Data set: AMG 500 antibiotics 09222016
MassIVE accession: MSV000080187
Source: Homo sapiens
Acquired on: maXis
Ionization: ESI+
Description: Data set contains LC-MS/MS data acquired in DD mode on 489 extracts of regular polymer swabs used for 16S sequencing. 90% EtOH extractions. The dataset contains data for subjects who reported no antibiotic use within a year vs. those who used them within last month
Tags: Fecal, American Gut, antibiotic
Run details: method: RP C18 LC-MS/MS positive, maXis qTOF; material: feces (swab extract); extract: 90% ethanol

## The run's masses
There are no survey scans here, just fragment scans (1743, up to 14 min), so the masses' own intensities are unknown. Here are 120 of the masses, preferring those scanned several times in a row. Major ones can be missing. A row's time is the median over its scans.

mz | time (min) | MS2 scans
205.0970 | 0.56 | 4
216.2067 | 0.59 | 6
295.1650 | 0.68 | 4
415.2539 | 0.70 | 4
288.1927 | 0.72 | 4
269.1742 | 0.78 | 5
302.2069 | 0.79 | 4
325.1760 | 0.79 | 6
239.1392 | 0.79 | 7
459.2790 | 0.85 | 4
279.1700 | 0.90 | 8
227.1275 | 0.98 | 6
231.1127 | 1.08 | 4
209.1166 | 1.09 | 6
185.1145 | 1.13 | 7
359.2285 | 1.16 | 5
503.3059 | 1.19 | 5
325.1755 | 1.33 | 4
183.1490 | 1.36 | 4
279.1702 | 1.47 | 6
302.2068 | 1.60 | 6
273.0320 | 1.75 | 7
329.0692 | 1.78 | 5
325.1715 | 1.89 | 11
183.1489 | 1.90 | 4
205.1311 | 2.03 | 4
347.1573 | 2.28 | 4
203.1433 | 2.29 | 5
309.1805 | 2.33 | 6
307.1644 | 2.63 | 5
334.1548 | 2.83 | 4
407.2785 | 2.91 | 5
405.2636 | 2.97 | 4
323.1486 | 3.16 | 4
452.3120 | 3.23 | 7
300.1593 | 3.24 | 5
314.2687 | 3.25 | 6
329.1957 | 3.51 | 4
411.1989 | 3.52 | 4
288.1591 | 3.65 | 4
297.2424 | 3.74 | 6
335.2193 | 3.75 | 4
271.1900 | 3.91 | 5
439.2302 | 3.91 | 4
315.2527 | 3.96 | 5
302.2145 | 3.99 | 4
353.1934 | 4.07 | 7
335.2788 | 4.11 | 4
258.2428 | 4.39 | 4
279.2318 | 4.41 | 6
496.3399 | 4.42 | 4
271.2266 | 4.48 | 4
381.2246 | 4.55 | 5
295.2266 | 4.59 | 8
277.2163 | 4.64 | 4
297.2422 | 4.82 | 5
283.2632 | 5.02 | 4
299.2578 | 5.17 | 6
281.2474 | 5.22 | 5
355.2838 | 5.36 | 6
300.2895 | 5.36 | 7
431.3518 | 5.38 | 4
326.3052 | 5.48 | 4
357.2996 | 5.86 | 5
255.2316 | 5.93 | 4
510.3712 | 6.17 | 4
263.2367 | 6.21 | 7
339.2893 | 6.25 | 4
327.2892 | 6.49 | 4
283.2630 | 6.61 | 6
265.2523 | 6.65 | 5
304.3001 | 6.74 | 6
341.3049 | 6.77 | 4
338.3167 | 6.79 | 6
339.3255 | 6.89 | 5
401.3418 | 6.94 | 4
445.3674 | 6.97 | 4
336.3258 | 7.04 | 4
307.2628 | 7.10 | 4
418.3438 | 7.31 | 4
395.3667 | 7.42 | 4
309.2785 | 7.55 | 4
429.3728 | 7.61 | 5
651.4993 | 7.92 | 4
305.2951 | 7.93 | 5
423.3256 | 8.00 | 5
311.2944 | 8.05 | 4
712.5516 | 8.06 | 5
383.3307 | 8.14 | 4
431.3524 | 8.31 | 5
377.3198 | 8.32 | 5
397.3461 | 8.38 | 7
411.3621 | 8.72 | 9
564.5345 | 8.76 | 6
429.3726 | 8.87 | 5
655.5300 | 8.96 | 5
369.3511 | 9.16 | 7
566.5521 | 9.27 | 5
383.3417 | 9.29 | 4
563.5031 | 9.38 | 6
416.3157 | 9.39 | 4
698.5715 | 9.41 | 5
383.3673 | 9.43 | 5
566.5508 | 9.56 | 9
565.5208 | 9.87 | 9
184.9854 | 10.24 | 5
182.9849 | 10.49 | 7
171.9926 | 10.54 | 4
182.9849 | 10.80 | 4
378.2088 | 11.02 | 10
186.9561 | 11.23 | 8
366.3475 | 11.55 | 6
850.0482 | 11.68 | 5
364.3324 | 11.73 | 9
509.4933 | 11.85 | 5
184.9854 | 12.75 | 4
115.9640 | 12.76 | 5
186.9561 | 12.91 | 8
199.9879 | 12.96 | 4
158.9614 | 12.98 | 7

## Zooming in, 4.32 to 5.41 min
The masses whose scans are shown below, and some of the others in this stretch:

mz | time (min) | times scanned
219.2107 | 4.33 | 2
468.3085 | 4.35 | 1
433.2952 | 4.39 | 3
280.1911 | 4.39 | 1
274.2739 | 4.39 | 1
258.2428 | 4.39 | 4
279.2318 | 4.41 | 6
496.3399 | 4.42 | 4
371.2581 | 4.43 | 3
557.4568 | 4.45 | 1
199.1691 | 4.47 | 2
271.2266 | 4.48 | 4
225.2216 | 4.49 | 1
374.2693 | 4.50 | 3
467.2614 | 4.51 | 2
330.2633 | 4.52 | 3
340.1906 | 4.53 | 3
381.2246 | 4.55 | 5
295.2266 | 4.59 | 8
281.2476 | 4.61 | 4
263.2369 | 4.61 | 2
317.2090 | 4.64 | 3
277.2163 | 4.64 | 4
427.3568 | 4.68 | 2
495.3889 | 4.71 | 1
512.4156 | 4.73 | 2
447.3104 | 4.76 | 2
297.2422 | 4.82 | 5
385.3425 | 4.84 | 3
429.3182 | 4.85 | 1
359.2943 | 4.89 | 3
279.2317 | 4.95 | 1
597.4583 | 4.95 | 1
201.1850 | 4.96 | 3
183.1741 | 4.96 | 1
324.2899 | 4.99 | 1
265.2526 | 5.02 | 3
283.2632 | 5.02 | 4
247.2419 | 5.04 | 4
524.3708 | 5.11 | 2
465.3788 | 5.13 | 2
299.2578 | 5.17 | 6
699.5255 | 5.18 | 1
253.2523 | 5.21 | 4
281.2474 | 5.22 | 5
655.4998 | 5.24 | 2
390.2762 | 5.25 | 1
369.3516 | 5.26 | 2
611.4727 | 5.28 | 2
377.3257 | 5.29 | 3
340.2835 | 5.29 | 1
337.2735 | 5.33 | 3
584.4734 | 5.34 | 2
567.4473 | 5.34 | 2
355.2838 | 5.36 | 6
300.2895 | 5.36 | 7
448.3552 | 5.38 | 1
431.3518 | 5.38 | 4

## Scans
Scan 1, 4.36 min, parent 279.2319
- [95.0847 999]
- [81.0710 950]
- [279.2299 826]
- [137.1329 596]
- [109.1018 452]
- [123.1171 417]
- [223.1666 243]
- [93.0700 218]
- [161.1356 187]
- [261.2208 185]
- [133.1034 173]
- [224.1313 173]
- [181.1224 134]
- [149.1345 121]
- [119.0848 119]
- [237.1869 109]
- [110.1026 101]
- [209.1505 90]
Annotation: Losses from the precursor: H2O to 261.2208. By mass alone: 137.1329 C10H17+, 123.1171 C9H15+, 93.0700 C7H9+. Formula: undetermined. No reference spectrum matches.

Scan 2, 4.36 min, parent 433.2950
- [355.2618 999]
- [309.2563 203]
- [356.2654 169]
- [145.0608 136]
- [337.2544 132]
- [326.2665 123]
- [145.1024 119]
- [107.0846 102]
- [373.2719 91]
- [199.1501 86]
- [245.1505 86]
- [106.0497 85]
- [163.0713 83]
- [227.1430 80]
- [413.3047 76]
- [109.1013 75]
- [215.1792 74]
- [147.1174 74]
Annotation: Ion formula probably C26H41O5+. Estimated probability 0.69.
Structure candidates for C26H40O5 [M+H]+, most likely first: CC(=O)OC1CCC2(C)C(CCC3C2CC(=O)C2(C)C(C(C)CCC(=O)O)CCC32)C1, p=0.40; none of these, p=0.60

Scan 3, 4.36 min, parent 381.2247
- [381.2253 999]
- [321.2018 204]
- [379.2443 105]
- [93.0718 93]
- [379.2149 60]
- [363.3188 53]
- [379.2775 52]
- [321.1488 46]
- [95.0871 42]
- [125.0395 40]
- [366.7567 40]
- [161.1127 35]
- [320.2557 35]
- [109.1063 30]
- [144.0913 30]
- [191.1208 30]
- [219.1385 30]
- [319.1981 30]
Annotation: Ion formula C19H34NaO6+; adduct and structure open. This scan alone may not settle the call.

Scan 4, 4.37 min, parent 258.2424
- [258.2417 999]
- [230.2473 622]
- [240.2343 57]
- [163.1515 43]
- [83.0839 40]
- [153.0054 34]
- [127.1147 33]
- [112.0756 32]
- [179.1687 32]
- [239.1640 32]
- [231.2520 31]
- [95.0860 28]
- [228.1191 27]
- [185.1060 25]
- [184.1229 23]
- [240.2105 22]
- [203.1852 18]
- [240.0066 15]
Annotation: Losses from the precursor: CO to 230.2473. Ion formula probably C15H32NO2+. This scan alone may not settle the call. Estimated probability 0.75.

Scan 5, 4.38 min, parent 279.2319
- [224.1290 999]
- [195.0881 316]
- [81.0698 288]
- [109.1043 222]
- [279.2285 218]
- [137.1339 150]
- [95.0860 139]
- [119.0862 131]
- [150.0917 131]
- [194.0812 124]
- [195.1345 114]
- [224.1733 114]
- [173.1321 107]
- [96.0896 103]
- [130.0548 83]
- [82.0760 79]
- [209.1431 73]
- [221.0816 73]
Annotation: Ion formula C18H31O2+; adduct and structure open. Some main peaks are unassigned, so the spectrum may be mixed.

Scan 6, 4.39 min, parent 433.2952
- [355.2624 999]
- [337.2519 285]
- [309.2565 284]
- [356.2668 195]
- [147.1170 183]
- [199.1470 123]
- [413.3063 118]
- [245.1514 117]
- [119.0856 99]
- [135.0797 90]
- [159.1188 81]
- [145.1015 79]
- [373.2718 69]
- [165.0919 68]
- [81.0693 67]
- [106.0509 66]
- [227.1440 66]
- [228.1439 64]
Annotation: Ion formula probably C26H41O5+. Estimated probability 0.69.
Structure candidates for C26H40O5 [M+H]+, most likely first: CC(=O)OC1CCC2(C)C(CCC3C2CC(=O)C2(C)C(C(C)CCC(=O)O)CCC32)C1, p=0.40; none of these, p=0.60

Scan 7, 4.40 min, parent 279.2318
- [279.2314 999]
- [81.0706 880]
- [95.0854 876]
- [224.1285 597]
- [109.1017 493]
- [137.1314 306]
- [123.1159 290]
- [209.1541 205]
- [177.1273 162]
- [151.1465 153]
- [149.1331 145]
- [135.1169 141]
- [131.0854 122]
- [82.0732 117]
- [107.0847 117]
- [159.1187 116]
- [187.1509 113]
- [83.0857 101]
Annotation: Likely the lipid FA 18:3 (C18H30O2, [M+H]+). Estimated probability 0.80.

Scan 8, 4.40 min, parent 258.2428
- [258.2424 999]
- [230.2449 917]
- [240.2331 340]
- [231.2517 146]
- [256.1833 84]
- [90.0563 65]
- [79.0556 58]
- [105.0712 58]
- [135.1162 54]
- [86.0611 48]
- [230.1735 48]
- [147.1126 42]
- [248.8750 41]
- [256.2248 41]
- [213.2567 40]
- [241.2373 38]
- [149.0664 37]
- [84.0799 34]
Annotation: Losses from the precursor: H2O to 240.2331. Ion formula probably C15H32NO2+. This scan alone may not settle the call.

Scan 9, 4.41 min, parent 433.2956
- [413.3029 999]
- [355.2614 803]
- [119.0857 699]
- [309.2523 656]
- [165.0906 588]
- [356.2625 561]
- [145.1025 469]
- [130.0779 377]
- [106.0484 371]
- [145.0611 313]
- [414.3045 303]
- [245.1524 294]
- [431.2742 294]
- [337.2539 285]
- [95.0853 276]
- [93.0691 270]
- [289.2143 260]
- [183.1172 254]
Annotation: By mass alone: 145.0611 C5H9N2O3+, 119.0857 C9H11+, 95.0853 C7H11+. Formula: undetermined. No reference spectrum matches.

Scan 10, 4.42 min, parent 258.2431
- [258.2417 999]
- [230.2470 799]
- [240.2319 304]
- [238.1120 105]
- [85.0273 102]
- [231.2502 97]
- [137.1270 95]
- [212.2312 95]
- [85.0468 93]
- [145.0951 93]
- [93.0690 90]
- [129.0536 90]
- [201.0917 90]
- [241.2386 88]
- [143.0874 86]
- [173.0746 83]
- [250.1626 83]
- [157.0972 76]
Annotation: Losses from the precursor: H2O to 240.2319. Ion formula probably C15H32NO2+.

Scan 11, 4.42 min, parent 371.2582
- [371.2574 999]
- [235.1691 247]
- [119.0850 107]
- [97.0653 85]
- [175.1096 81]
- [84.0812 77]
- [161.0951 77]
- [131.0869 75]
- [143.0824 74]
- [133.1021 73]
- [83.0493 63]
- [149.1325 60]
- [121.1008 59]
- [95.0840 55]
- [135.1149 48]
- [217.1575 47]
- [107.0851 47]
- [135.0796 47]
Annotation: By mass alone: 149.1325 C11H17+, 119.0850 C9H11+, 97.0653 C6H9O+, 84.0812 C5H10N+, 83.0493 C5H7O+. Formula: undetermined. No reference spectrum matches.

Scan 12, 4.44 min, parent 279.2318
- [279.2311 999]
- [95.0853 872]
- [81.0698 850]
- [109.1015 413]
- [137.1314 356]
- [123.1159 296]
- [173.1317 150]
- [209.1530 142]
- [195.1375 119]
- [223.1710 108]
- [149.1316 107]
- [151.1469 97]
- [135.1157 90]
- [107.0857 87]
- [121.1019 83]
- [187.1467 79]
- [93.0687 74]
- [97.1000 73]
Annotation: Ion formula C18H31O2+; adduct and structure open. Estimated probability 0.98. Class: Fatty Acyls. This scan alone may not settle the call.

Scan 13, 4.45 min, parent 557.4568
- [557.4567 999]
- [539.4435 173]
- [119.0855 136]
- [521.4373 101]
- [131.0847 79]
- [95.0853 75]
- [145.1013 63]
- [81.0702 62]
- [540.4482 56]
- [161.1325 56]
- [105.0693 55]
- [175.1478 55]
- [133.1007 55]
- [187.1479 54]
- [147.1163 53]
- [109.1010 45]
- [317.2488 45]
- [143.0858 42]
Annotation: Elutes with scan 7, and together they fit one molecule, C18H30O2, as [M+H]+ there and [2M+H]+ here. The ion is then C36H61O4+.

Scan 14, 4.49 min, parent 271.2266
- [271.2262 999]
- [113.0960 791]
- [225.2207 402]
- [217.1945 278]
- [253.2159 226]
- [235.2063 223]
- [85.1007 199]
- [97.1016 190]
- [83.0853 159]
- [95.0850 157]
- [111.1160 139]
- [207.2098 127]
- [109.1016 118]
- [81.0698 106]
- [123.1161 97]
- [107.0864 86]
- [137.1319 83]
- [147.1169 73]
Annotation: Ion formula C16H31O3+; adduct and structure open. Estimated probability 1.00.

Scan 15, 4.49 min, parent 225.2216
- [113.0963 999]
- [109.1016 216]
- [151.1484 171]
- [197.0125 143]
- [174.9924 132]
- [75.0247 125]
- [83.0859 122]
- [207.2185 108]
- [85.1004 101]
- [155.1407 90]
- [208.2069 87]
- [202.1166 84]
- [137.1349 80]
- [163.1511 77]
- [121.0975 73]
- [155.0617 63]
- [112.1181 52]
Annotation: By mass alone: 151.1484 C11H19+, 113.0963 C7H13O+, 109.1016 C8H13+, 83.0859 C6H11+. Tentative formulas, best first: C15H29O+, score 0.47. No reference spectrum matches.

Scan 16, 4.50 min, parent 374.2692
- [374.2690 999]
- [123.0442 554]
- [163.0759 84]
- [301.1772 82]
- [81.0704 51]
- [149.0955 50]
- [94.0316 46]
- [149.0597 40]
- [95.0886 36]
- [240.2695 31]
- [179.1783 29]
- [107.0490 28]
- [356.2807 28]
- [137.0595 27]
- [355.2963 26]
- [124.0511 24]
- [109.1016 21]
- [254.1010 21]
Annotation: Ion formula probably C23H36NO3+. Estimated probability 0.78.

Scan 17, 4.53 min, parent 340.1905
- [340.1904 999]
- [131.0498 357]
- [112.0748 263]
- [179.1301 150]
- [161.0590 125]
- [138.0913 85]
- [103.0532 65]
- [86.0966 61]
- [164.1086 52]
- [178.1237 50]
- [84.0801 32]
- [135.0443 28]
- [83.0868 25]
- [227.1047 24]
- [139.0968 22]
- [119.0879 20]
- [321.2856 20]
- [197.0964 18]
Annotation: Ion formula C21H26NO3+; adduct and structure open. Estimated probability 0.99. Class: Benzodioxoles.

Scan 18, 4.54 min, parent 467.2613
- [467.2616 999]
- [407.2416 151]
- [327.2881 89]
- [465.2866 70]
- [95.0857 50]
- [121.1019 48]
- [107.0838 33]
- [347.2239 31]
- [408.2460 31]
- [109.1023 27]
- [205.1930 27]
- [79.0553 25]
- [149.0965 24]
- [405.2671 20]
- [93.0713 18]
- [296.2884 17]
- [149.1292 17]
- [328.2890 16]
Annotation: Ion C23H40NaO8+, likely [M+Na]+ of C23H40O8; structure open. Estimated probability 0.90.

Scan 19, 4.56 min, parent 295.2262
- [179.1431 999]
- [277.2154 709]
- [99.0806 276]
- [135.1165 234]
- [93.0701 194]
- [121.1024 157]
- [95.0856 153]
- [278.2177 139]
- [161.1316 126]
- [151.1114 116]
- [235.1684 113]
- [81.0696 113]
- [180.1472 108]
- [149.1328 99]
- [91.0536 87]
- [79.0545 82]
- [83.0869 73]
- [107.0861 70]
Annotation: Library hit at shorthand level: FA 18:3;O | C18H30O3 | [M+H]+. Class: fatty acid.

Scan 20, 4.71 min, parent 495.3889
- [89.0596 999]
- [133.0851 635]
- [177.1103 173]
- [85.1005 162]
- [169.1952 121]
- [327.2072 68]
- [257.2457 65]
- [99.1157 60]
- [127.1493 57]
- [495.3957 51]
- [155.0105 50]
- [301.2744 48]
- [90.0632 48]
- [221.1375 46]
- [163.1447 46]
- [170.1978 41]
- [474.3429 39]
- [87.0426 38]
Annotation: Ion C26H55O8+, likely [M+H]+ of C26H54O8; structure open. Estimated probability 0.96. Class: Organooxygen compounds.
Structure candidates for C26H54O8 [M+H]+, most likely first: Dodecylheptaglycol, CCCCCCCCCCCCOCCOCCOCCOCCOCCOCCOCCO, p=0.49; none of these, p=0.51

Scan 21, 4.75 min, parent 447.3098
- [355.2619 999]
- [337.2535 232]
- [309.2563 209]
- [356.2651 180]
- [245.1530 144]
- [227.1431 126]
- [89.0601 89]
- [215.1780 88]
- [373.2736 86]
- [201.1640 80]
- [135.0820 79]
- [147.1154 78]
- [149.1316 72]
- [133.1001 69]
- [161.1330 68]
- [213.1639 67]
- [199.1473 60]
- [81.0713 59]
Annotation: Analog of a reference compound (CC(CCC(=O)OCC=CCO)C1CCC2C3CCC4CC(O)CCC4(C)C3CC(=O)C12C); mass difference -14.0157, -CH2. Ion C27H43O5+, neutral C27H42O5. The formula is firmer than the structure.

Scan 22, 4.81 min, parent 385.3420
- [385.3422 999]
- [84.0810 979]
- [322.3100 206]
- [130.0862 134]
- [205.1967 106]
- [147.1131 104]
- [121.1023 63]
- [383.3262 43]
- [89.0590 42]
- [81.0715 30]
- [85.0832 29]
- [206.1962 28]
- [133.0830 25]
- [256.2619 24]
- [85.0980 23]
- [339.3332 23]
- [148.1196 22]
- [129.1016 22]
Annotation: Ion C22H45N2O3+, likely [M+H]+ of C22H44N2O3; structure open. Estimated probability 0.94. Class: Carboxylic acids and derivatives.
Structure candidates for C22H44N2O3 [M+H]+, most likely first: 2-amino-6-(hexadecanoylamino)hexanoic acid, CCCCCCCCCCCCCCCC(=O)NCCCCC(N)C(=O)O, p=0.18; Lys-C16:0, CCCCCCCCCCCCCCCC(=O)NC(CCCCN)C(=O)O, p=0.12; none of these, p=0.70

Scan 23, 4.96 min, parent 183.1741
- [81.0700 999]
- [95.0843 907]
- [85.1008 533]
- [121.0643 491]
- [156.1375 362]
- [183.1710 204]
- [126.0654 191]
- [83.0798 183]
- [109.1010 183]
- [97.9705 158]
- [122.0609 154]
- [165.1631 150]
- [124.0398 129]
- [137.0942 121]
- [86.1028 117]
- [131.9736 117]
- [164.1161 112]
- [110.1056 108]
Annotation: Losses from the precursor: H2O to 165.1631. Ion C12H23O+, likely [M+H]+ of C12H22O; structure open.

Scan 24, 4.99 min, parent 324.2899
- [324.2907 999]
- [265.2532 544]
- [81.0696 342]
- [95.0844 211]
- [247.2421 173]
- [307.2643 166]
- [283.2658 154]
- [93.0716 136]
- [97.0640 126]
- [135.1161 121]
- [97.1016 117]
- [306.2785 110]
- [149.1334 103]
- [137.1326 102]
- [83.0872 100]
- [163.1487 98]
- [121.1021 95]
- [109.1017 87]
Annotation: Ion formula C20H38NO2+; adduct and structure open. Estimated probability 0.98.

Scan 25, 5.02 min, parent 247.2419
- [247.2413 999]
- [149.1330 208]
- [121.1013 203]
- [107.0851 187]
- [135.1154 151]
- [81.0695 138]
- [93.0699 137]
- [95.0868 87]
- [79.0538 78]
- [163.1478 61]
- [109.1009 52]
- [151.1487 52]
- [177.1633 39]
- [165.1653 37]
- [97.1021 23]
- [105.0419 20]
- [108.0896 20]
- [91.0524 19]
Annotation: Ion formula C18H31+; adduct and structure open. Estimated probability 1.00.

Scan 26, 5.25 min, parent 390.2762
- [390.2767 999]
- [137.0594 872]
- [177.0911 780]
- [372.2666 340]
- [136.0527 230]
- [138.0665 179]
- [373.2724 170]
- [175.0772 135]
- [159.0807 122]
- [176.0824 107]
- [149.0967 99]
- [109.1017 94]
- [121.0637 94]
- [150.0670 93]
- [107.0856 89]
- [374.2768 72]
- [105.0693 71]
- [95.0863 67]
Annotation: Losses from the precursor: H2O to 372.2666. By mass alone: 138.0665 C6H8N3O+, 109.1017 C8H13+, 107.0856 C8H11+, 105.0693 C8H9+. Tentative formulas, best first: C20H41NO4P+, score 0.40. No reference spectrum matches.

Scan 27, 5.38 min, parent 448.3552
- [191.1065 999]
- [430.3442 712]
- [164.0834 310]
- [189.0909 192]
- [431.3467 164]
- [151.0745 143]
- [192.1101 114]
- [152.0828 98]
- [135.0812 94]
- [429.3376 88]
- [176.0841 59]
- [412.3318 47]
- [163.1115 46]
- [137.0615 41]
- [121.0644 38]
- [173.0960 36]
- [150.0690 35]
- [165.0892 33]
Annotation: Losses from the precursor: H2O to 430.3442. Tentative formulas, best first: C24H51NO4P+, score 0.16. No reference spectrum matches.

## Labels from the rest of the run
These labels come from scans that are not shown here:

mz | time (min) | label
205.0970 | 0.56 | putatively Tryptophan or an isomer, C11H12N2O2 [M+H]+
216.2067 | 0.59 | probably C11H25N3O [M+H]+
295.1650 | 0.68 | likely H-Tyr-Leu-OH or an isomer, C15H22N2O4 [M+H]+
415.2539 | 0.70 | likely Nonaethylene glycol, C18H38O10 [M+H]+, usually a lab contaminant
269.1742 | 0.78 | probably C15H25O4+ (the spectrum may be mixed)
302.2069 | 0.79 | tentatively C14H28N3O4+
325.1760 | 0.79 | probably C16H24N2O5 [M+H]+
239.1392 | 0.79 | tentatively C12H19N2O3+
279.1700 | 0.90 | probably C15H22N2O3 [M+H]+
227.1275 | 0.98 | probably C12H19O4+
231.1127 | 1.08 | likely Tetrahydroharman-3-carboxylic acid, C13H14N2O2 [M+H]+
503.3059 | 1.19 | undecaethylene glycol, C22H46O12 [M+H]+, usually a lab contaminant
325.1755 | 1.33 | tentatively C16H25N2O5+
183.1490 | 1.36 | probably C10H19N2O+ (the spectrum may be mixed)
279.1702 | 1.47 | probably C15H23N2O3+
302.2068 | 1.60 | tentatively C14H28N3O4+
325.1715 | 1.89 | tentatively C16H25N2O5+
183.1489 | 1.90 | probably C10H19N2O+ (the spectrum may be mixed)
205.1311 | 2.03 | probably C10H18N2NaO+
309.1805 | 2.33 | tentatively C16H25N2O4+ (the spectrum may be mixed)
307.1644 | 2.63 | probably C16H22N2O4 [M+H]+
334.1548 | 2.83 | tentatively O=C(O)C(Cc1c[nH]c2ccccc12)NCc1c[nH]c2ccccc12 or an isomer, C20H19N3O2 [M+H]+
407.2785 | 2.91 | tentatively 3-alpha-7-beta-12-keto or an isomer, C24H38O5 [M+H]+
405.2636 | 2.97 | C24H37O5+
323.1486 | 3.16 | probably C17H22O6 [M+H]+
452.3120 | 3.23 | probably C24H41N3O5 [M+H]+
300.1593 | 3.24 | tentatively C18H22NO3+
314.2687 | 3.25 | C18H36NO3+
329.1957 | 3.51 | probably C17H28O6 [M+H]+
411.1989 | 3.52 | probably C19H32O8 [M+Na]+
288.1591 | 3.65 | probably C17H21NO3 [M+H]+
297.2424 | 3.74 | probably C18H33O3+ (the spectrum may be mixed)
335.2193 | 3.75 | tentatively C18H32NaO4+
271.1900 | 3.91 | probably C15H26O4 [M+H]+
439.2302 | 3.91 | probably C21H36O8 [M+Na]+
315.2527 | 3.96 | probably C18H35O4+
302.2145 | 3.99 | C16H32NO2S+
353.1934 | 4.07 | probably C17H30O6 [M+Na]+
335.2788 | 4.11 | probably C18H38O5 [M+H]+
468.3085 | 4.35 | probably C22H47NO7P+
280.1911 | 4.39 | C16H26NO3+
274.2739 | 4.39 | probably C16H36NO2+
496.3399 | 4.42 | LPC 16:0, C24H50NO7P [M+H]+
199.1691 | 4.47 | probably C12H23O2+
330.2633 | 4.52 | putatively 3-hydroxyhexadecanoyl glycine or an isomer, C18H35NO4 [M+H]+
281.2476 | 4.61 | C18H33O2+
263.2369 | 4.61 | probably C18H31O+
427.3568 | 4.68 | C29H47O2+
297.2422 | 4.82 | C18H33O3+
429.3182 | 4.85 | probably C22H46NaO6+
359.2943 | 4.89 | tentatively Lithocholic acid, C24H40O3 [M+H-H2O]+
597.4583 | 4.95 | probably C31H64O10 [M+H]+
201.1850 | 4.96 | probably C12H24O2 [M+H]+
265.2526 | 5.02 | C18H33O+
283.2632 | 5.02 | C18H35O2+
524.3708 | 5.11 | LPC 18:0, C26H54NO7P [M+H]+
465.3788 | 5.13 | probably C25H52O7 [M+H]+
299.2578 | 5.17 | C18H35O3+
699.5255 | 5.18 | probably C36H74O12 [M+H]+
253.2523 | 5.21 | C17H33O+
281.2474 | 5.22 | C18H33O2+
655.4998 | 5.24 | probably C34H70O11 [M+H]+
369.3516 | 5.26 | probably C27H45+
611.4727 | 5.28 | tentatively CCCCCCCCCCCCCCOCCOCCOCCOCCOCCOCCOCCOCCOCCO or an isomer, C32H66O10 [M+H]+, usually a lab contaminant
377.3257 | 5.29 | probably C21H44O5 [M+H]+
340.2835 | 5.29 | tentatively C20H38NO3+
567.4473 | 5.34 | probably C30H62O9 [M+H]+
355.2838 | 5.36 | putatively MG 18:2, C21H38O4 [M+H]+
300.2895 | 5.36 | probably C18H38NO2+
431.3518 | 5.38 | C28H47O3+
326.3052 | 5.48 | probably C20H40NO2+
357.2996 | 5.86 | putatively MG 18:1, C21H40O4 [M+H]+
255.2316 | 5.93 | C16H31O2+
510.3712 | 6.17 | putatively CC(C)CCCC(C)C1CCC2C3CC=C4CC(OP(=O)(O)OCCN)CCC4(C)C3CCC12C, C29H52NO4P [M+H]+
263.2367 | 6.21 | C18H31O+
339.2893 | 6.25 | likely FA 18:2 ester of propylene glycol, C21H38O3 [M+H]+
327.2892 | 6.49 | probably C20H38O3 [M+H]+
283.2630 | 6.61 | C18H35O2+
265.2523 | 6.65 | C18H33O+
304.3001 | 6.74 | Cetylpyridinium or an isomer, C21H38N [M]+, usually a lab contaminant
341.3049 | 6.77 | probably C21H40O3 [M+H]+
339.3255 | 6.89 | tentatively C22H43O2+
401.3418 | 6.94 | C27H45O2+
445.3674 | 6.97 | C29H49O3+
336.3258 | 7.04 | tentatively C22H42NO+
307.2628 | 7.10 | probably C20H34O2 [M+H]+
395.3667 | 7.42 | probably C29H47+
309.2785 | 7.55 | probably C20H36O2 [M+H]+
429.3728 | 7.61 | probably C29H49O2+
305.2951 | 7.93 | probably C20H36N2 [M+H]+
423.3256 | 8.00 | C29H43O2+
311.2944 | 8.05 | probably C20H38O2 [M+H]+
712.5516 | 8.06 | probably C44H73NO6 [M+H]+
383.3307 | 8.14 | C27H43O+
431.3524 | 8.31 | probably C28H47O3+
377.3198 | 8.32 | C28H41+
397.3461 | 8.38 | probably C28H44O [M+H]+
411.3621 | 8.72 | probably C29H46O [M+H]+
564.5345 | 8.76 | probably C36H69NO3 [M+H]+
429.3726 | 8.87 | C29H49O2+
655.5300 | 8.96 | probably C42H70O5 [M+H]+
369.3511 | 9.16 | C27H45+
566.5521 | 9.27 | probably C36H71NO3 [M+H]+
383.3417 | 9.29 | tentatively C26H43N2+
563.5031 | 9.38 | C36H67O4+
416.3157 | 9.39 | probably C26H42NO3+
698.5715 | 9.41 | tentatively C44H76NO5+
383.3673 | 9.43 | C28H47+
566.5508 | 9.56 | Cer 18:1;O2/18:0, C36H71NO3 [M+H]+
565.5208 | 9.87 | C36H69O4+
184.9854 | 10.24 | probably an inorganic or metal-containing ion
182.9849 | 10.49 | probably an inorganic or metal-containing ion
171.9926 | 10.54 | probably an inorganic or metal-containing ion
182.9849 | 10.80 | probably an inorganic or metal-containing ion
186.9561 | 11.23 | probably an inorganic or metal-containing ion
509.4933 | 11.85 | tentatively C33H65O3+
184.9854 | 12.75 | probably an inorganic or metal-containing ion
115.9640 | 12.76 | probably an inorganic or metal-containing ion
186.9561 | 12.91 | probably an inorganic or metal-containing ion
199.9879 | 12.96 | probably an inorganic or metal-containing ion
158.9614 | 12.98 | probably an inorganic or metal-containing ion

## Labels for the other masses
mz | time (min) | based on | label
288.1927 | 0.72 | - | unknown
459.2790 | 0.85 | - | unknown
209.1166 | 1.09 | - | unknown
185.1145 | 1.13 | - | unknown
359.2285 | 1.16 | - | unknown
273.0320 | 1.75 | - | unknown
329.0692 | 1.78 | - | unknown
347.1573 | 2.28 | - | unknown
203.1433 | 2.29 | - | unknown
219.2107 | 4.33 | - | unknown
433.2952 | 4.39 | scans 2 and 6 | tentatively C26H41O5+
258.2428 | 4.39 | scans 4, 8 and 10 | tentatively C15H32NO2+
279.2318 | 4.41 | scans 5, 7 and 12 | likely FA 18:3, C18H30O2 [M+H]+
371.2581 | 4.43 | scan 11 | unknown
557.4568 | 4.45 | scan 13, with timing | probably [2M+H]+ of the molecule that gives 279.2318 (likely FA 18:3)
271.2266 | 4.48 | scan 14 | C16H31O3+
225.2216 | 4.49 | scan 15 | unknown
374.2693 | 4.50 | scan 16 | tentatively C23H36NO3+
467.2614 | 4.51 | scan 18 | probably C23H40O8 [M+Na]+
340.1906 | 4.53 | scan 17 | C21H26NO3+
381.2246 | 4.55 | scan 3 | probably C19H34NaO6+
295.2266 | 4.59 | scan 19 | putatively FA 18:3;O, C18H30O3 [M+H]+
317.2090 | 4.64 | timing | probably [M+Na]+ of the molecule that gives 295.2266 (putatively FA 18:3;O)
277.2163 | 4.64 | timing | probably [M+H-H2O]+ of the molecule that gives 295.2266 (putatively FA 18:3;O)
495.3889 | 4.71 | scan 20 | probably C26H54O8 [M+H]+
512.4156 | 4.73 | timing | probably [M+NH4]+ of the molecule that gives 495.3889 (C26H54O8)
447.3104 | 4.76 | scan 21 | C27H43O5+
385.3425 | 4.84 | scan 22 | probably C22H44N2O3 [M+H]+
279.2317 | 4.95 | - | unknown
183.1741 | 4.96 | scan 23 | probably C12H22O [M+H]+
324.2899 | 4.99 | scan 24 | C20H38NO2+
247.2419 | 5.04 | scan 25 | C18H31+
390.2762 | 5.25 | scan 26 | unknown
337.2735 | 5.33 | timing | probably [M+H-H2O]+ of the molecule that gives 355.2838 (putatively MG 18:2)
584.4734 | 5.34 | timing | probably [M+NH4]+ of the molecule that gives 567.4473 (C30H62O9)
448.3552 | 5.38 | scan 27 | unknown
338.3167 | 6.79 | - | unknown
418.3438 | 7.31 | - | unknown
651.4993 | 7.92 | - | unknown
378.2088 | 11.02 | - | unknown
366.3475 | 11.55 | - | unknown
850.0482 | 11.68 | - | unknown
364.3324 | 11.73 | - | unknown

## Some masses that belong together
- At 4.41 min, 2 masses probably come from one molecule, likely FA 18:3 (C18H30O2): 279.2318 [M+H]+ and 557.4568 [2M+H]+.
- At 4.59 min, 3 masses probably come from one molecule, putatively FA 18:3;O (C18H30O3): 295.2266 [M+H]+, 317.2090 [M+Na]+ and 277.2163 [M+H-H2O]+.
- At 4.71 min, 2 masses probably come from one molecule, C26H54O8: 495.3889 [M+H]+ and 512.4156 [M+NH4]+.
- At 5.34 min, 2 masses probably come from one molecule, C30H62O9: 567.4473 [M+H]+ and 584.4734 [M+NH4]+.
- At 5.36 min, 2 masses probably come from one molecule, putatively MG 18:2 (C21H38O4): 355.2838 [M+H]+ and 337.2735 [M+H-H2O]+.